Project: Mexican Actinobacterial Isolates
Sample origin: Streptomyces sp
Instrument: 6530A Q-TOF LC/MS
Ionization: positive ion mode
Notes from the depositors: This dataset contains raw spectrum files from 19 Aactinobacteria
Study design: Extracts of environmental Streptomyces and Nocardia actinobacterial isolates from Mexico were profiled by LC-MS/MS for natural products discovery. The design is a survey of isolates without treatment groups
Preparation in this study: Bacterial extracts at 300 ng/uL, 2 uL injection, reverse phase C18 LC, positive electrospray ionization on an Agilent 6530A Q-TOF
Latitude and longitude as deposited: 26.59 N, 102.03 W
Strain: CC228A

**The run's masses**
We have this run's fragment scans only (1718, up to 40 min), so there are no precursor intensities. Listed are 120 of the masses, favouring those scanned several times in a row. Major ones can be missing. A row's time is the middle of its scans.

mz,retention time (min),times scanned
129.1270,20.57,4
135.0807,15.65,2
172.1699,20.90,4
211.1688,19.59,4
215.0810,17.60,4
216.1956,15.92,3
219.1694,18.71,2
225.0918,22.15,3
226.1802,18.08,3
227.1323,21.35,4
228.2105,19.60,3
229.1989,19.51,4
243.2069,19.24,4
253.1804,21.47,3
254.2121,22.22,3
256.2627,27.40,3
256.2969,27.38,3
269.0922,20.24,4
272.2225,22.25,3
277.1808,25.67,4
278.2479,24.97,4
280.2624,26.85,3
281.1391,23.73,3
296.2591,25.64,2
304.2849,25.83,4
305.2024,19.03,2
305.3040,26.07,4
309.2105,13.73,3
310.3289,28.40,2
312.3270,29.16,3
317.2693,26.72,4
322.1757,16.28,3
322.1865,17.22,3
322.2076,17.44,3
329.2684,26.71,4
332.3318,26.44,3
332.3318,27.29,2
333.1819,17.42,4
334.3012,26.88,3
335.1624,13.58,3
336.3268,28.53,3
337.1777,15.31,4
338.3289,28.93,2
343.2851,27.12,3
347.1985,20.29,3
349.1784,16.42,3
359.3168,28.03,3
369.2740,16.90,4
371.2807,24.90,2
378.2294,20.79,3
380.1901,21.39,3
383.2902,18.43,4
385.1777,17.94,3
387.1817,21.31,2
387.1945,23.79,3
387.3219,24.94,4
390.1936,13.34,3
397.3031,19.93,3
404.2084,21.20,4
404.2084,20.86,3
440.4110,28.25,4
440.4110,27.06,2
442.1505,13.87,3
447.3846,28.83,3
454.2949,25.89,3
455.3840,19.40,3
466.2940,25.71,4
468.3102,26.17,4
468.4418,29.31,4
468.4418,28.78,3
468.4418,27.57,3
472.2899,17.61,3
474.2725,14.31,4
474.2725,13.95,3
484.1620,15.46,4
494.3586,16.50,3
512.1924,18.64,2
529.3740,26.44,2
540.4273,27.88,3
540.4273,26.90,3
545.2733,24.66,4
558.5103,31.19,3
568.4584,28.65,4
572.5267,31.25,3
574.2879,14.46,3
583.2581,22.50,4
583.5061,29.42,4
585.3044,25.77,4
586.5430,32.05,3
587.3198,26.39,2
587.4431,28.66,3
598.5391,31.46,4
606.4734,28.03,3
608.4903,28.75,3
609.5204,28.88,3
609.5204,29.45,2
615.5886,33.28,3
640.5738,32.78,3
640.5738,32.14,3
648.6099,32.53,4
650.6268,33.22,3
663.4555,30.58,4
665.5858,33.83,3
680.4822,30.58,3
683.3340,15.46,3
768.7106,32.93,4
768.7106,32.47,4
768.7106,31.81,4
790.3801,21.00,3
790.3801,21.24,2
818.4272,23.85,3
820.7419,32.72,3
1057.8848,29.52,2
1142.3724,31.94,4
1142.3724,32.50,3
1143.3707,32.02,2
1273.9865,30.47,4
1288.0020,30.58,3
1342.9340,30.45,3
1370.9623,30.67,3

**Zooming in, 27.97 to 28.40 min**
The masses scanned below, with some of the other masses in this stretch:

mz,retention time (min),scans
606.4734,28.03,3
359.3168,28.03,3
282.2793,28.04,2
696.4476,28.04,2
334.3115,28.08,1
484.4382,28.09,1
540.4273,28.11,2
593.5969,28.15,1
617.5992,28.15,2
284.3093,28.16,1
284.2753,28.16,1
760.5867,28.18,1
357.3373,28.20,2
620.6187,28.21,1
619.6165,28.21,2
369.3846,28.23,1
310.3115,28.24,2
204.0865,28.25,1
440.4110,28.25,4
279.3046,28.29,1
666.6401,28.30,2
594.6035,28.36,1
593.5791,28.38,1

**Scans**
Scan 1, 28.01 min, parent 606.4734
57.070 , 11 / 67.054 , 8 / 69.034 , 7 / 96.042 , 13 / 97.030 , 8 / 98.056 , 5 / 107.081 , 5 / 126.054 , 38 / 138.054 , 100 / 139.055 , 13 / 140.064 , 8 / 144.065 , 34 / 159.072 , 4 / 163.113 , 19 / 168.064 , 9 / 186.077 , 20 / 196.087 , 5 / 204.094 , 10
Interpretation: Ion formula probably C36H64NO6+.
Annotated peaks:
  57.070 C4H9+
  67.054 C5H7+
  69.034 C4H5O+
  97.030 C5H5O2+
  126.054 C6H8NO2+
  138.054 C7H8NO2+
  144.065 C6H10NO3+
  163.113 C11H15O+
  168.064 C8H10NO3+
  186.077 C8H12NO4+

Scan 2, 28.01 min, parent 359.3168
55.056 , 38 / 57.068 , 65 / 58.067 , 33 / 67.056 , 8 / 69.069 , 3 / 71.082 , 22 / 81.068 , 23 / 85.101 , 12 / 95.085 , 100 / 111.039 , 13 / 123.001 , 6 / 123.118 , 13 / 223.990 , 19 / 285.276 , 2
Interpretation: Lipid MG 18:0 (C21H42O4, [M+H]+); chains and positions are not fixed.
Annotated peaks:
  55.056 C4H7+
  57.068 C4H9+
  67.056 C5H7+
  81.068 C6H9+
  85.101 C6H13+
  95.085 C7H11+
  123.118 C9H15+

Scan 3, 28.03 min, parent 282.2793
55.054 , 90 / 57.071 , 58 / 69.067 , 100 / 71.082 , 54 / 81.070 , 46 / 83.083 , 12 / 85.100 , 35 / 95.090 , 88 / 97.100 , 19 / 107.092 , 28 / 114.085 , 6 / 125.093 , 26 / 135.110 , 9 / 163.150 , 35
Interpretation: Ion formula C18H36NO+; adduct and structure open. This scan alone may not settle the call. Much of the strong signal is not assigned to this ion.

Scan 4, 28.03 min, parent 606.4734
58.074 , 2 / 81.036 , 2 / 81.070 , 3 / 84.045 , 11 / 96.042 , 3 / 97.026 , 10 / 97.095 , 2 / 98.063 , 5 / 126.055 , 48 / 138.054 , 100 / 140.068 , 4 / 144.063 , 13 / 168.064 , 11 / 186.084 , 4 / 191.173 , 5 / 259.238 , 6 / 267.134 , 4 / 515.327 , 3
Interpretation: Ion formula probably C36H64NO6+.
Annotated peaks:
  84.045 C4H6NO+
  126.055 C6H8NO2+
  138.054 C7H8NO2+
  168.064 C8H10NO3+

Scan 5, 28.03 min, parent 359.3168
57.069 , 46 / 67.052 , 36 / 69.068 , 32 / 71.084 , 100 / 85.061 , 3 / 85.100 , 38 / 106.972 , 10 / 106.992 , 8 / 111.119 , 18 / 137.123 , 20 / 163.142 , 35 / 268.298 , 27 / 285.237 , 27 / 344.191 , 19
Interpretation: Ion formula C21H43O4+; adduct and structure open. Much of the strong signal is not assigned to this ion.

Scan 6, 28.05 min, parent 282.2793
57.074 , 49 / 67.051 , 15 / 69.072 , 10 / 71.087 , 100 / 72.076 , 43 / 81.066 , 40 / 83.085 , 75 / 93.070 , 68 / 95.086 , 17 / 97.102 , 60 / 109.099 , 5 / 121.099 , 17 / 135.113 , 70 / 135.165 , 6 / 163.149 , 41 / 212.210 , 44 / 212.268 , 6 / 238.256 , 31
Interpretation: Ion C18H36NO+, likely [M+H]+ of C18H35NO; structure open.
Annotated peaks:
  71.087 C5H11+
  83.085 C6H11+
  93.070 C7H9+
  95.086 C7H11+
  97.102 C7H13+
  238.256 C16H32N+
Chance of each structure for C18H35NO [M+H]+:
  amylamine-C13:1, C=CCCCCCCCCCCC(=O)NCCCCC: 5%
  not listed: 95%

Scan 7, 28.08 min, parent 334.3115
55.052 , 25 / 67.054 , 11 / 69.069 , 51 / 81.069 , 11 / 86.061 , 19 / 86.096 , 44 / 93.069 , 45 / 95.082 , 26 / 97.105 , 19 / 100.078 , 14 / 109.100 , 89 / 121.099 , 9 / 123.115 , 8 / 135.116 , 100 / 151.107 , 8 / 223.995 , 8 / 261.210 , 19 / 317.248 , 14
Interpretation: Ion formula C22H40NO+; adduct and structure open.
Annotated peaks:
  67.054 C5H7+
  69.069 C5H9+
  81.069 C6H9+
  86.061 C4H8NO+
  86.096 C5H12N+
  93.069 C7H9+
  109.100 C8H13+
  123.115 C9H15+
  135.116 C10H15+

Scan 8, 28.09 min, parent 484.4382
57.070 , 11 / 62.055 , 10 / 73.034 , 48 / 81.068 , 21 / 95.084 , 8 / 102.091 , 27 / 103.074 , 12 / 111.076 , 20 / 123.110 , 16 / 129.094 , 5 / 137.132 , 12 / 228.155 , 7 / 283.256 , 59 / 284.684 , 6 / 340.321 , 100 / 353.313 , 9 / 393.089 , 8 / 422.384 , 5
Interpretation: Ion formula probably C29H58NO4+. Much of the strong signal is not assigned to this ion.

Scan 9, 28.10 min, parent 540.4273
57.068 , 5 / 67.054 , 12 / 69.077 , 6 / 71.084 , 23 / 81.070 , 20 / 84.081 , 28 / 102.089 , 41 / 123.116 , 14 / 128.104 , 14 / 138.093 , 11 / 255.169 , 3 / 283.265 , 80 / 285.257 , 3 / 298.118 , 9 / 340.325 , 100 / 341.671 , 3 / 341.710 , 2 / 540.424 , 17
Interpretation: Ion C31H58NO6+, likely [M+H]+ of C31H57NO6; structure open.
Annotated peaks:
  57.068 C4H9+
  67.054 C5H7+
  71.084 C5H11+
  81.070 C6H9+
  84.081 C5H10N+
  123.116 C9H15+
  283.265 C18H35O2+
  340.325 C21H42NO2+
  540.424 precursor
Chance of each structure for C31H57NO6 [M+H]+:
  CCCCCCCCCCCCCCCC(=O)OCCN1C(C)(C)CC(OC(=O)CCC(=O)O)CC1(C)C (in silico): 18%
  not listed: 82%

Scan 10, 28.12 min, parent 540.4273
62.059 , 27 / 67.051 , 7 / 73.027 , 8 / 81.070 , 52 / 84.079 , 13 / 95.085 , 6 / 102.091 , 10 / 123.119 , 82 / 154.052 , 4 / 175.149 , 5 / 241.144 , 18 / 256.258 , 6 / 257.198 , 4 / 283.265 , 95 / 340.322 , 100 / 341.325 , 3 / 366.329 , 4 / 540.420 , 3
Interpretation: Ion C31H58NO6+, likely [M+H]+ of C31H57NO6; structure open.
Annotated peaks:
  62.059 C2H8NO+
  73.027 C3H5O2+
  81.070 C6H9+
  95.085 C7H11+
  102.091 C5H12NO+
  123.119 C9H15+
  175.149 C13H19+
  241.144 C13H21O4+
  283.265 C18H35O2+
  340.322 C21H42NO2+
  540.420 precursor
Chance of each structure for C31H57NO6 [M+H]+:
  CCCCCCCCCCCCCCCC(=O)OCCN1C(C)(C)CC(OC(=O)CCC(=O)O)CC1(C)C (in silico): 18%
  not listed: 82%

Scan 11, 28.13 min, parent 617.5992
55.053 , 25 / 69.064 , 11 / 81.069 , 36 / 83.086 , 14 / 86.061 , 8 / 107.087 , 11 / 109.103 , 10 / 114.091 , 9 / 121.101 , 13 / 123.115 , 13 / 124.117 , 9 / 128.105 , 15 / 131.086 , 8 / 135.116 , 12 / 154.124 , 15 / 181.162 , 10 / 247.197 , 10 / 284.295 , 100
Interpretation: Low-mass fragments fit 109.103 C8H13+, 107.087 C8H11+, 86.061 C4H8NO+, 83.086 C6H11+, 55.053 C4H7+. Ranked ion formulas (unconfirmed): C40H77N2O2+, score 0.45.

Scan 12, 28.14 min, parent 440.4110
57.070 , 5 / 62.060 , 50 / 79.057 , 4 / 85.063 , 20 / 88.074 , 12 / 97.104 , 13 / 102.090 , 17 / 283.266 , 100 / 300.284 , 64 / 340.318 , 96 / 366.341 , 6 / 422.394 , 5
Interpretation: Ion C27H54NO3+, likely [M+H]+ of C27H53NO3; structure open.
Annotated peaks:
  57.070 C4H9+
  62.060 C2H8NO+
  85.063 C5H9O+
  102.090 C5H12NO+
  283.266 C18H35O2+
  340.318 C21H42NO2+
  366.341 C23H44NO2+
Chance of each structure for C27H53NO3 [M+H]+:
  CCCCCCCCCCCCCCCC(=O)OCCN1C(C)(C)CC(O)CC1(C)C (in silico): 20%
  not listed: 80%

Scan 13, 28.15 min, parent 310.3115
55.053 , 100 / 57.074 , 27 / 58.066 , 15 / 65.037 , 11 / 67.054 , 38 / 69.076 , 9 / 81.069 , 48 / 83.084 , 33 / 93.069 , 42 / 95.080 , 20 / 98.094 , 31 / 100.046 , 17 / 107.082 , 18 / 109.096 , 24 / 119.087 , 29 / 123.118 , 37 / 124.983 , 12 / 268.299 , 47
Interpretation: Ion formula probably C20H40NO+.
Annotated peaks:
  55.053 C4H7+
  58.066 C3H8N+
  65.037 C5H5+
  67.054 C5H7+
  81.069 C6H9+
  83.084 C6H11+
  93.069 C7H9+
  119.087 C9H11+
  123.118 C9H15+
  268.299 C18H38N+

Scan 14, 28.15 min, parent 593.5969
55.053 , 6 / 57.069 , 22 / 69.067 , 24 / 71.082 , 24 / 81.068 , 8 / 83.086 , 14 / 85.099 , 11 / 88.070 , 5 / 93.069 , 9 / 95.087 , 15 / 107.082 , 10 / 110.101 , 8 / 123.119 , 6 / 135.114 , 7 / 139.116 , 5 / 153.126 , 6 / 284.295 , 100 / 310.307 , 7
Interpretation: Ion formula C38H77N2O2+; adduct and structure open.
Annotated peaks:
  55.053 C4H7+
  57.069 C4H9+
  81.068 C6H9+
  83.086 C6H11+
  85.099 C6H13+
  93.069 C7H9+
  95.087 C7H11+
  107.082 C3H11N2O2+
  123.119 C9H15+
  135.114 C5H15N2O2+
  153.126 C10H17O+
  284.295 C18H38NO+
  310.307 C20H40NO+

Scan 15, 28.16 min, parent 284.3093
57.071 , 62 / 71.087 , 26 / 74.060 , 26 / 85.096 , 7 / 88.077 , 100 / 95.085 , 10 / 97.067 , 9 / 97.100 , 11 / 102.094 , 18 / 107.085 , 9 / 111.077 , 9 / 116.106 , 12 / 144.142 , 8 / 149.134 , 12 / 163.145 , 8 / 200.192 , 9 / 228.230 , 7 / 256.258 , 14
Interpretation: Low-mass fragments fit 74.060 C3H8NO+, 71.087 C5H11+, 57.071 C4H9+.

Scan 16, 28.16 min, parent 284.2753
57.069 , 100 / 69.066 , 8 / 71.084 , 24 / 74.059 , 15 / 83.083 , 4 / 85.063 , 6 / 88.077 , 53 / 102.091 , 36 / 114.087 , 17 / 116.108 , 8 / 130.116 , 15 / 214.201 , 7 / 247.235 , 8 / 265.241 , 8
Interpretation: Low-mass fragments fit 74.059 C3H8NO+, 71.084 C5H11+, 57.069 C4H9+.

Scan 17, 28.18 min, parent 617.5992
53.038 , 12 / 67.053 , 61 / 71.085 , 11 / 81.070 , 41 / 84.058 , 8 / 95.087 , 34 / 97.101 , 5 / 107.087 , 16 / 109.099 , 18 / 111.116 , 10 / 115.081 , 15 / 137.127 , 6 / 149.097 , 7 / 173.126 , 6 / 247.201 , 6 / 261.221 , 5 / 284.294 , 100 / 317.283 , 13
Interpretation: Ranked ion formulas (unconfirmed): C40H77N2O2+, score 0.52. If right, neutral C40H76N2O2, [M+H]+. If C40H77N2O2+: assigned ions: 317.283 C22H37O+, 284.294 C18H38NO+, 261.221 C18H29O+, 149.097 C10H13O+, 111.116 C8H15+, 107.087 C8H11+, 97.101 C7H13+, 95.087 C7H11+, 81.070 C6H9+, 71.085 C5H11+, 67.053 C5H7+, 53.038 C4H5+.

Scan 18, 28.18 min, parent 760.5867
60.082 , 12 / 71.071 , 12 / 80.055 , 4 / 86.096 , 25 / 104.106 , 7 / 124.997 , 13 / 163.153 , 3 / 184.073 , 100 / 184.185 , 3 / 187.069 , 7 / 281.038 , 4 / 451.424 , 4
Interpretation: phosphatidylcholine; PC 34:1; C42H82NO8P; [M+H]+. Only the total of carbons and double bonds is known.
Annotated peaks:
  60.082 C3H10N+
  86.096 C5H12N+
  104.106 C5H14NO+
  184.073 C5H15NO4P+

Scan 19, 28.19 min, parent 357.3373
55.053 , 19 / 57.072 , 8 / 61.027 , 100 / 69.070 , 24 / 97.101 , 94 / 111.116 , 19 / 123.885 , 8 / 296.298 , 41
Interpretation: Ion formula probably C22H45O3+. This scan alone may not settle the call.
Annotated peaks:
  55.053 C4H7+
  61.027 C2H5O2+
  69.070 C5H9+
  97.101 C7H13+
  111.116 C8H15+

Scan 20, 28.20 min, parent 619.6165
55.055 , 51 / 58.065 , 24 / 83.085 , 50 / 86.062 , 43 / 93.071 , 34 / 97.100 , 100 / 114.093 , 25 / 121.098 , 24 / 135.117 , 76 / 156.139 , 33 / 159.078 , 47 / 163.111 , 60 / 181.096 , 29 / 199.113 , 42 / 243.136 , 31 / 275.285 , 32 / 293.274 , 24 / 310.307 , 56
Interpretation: Ranked ion formulas (unconfirmed): C40H79N2O2+, score 0.58. If right, neutral C40H78N2O2, [M+H]+. If C40H79N2O2+: assigned ions: 163.111 C11H15O+, 156.139 C9H18NO+, 135.117 C10H15+, 121.098 C4H13N2O2+, 114.093 C6H12NO+, 97.100 C7H13+, 93.071 C7H9+, 86.062 C4H8NO+, 83.085 C6H11+, 58.065 C3H8N+, 55.055 C4H7+.

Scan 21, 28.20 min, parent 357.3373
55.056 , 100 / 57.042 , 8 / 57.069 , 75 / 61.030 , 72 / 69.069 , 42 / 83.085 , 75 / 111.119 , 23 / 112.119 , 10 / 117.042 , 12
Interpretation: Ion formula probably C22H45O3+.
Annotated peaks:
  55.056 C4H7+
  57.069 C4H9+
  61.030 C2H5O2+
  69.069 C5H9+
  83.085 C6H11+
  111.119 C8H15+

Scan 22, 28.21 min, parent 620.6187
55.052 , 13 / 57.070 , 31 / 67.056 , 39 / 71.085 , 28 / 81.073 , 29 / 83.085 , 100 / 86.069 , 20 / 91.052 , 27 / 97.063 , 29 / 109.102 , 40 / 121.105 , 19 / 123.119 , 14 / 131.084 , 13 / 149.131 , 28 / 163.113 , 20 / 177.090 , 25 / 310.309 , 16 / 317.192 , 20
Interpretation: Low-mass fragments fit 109.102 C8H13+, 83.085 C6H11+, 71.085 C5H11+, 67.056 C5H7+, 57.070 C4H9+, 55.052 C4H7+. Ranked ion formulas (unconfirmed): C44H78N+, score 0.12.

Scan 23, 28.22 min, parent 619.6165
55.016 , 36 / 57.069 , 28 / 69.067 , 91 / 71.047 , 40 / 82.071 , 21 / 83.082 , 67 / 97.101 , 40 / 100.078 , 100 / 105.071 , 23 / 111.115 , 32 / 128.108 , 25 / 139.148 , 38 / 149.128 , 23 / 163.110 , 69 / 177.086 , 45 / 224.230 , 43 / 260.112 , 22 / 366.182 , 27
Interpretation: Low-mass fragments fit 139.148 C10H19+, 97.101 C7H13+, 57.069 C4H9+.

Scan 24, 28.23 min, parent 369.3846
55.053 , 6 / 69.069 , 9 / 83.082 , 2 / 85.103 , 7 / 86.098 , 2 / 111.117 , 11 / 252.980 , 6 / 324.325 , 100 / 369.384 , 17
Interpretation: Ion C23H49N2O+, likely [M+H]+ of C23H48N2O; structure open.
Annotated peaks:
  55.053 C4H7+
  69.069 C5H9+
  85.103 C6H13+
  111.117 C8H15+
  324.325 C21H42NO+
  369.384 precursor
Chance of each structure for C23H48N2O [M+H]+:
  Stearamidopropyl dimethylamine, CCCCCCCCCCCCCCCCCC(=O)NCCCN(C)C: 46%
  N-[3-(dimethylamino)propyl]-16-methylheptadecanamide, CC(C)CCCCCCCCCCCCCCC(=O)NCCCN(C)C: 7%
  not listed: 47%

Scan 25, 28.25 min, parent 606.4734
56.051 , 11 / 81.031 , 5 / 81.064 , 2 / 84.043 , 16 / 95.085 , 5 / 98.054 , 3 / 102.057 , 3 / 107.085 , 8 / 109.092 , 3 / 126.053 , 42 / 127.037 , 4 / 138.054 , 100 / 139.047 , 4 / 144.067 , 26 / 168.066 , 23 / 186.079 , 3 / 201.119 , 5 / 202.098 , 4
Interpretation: Ion formula probably C36H64NO6+.
Annotated peaks:
  56.051 C3H6N+
  84.043 C4H6NO+
  95.085 C7H11+
  107.085 C8H11+
  126.053 C6H8NO2+
  138.054 C7H8NO2+
  144.067 C6H10NO3+
  168.066 C8H10NO3+

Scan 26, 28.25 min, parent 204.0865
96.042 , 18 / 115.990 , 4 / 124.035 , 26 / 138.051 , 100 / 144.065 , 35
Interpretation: Ion formula C8H14NO5+; adduct and structure open.
Annotated peaks:
  144.065 C6H10NO3+

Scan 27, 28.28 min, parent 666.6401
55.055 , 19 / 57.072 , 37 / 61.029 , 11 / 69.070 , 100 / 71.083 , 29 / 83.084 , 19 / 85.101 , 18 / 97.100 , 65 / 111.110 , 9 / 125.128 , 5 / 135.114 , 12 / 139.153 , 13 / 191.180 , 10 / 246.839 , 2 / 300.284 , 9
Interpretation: Ion formula probably C42H84NO4+.
Annotated peaks:
  55.055 C4H7+
  61.029 C2H5O2+
  69.070 C5H9+
  83.084 C6H11+
  85.101 C6H13+
  97.100 C7H13+
  191.180 C14H23+

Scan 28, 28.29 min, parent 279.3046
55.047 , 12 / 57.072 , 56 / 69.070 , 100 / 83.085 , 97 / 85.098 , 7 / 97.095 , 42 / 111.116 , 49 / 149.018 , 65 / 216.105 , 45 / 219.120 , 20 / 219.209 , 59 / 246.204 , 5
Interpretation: Ion formula C20H39+; adduct and structure open. Much of the strong signal is not assigned to this ion.

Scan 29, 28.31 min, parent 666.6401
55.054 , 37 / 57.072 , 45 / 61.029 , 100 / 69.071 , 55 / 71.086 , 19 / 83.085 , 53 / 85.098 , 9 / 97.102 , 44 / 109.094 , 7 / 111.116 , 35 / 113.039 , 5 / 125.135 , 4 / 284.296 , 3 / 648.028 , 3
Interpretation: Ion formula probably C42H84NO4+.
Annotated peaks:
  55.054 C4H7+
  57.072 C4H9+
  61.029 C2H5O2+
  69.071 C5H9+
  71.086 C5H11+
  83.085 C6H11+
  97.102 C7H13+
  111.116 C8H15+
  113.039 C9H5+

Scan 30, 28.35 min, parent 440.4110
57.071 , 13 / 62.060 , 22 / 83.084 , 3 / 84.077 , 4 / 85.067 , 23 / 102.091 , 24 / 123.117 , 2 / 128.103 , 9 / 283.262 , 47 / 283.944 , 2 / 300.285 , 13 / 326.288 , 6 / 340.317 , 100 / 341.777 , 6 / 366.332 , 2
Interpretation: Ion C27H54NO3+, likely [M+H]+ of C27H53NO3; structure open.
Annotated peaks:
  57.071 C4H9+
  62.060 C2H8NO+
  85.067 C5H9O+
  102.091 C5H12NO+
  283.262 C18H35O2+
Chance of each structure for C27H53NO3 [M+H]+:
  CCCCCCCCCCCCCCCC(=O)OCCN1C(C)(C)CC(O)CC1(C)C (in silico): 20%
  not listed: 80%

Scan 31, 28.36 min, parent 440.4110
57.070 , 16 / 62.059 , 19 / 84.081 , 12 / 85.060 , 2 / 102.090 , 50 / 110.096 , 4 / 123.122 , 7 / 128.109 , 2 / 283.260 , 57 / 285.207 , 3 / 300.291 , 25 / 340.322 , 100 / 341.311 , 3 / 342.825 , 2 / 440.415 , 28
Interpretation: Ion C27H54NO3+, likely [M+H]+ of C27H53NO3; structure open. Likely class: Fatty Acyls.
Annotated peaks:
  57.070 C4H9+
  62.059 C2H8NO+
  84.081 C5H10N+
  102.090 C5H12NO+
  110.096 C7H12N+
  300.291 C18H38NO2+
  340.322 C21H42NO2+
  440.415 precursor
Chance of each structure for C27H53NO3 [M+H]+:
  CCCCCCCCCCCCCCCC(=O)OCCN1C(C)(C)CC(O)CC1(C)C (in silico): 20%
  not listed: 80%

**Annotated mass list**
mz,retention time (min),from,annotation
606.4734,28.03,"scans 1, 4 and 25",tentatively C36H64NO6+
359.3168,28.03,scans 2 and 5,"MG 18:0, C21H42O4 [M+H]+"
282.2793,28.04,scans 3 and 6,probably C18H35NO [M+H]+
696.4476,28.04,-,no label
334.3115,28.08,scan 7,C22H40NO+
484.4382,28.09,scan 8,tentatively C29H58NO4+ (the spectrum may be mixed)
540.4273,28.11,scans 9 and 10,probably C31H57NO6 [M+H]+
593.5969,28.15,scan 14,C38H77N2O2+
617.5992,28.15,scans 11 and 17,no label
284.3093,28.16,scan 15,no label
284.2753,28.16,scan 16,no label
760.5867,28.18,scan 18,"PC 34:1, C42H82NO8P [M+H]+"
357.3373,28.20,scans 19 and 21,tentatively C22H45O3+
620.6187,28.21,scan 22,no label
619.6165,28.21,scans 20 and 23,no label
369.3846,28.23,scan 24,probably C23H48N2O [M+H]+
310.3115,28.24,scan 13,tentatively C20H40NO+
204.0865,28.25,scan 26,C8H14NO5+
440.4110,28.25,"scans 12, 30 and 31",probably C27H53NO3 [M+H]+
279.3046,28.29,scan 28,probably C20H39+ (the spectrum may be mixed)
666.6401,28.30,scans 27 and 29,tentatively C42H84NO4+
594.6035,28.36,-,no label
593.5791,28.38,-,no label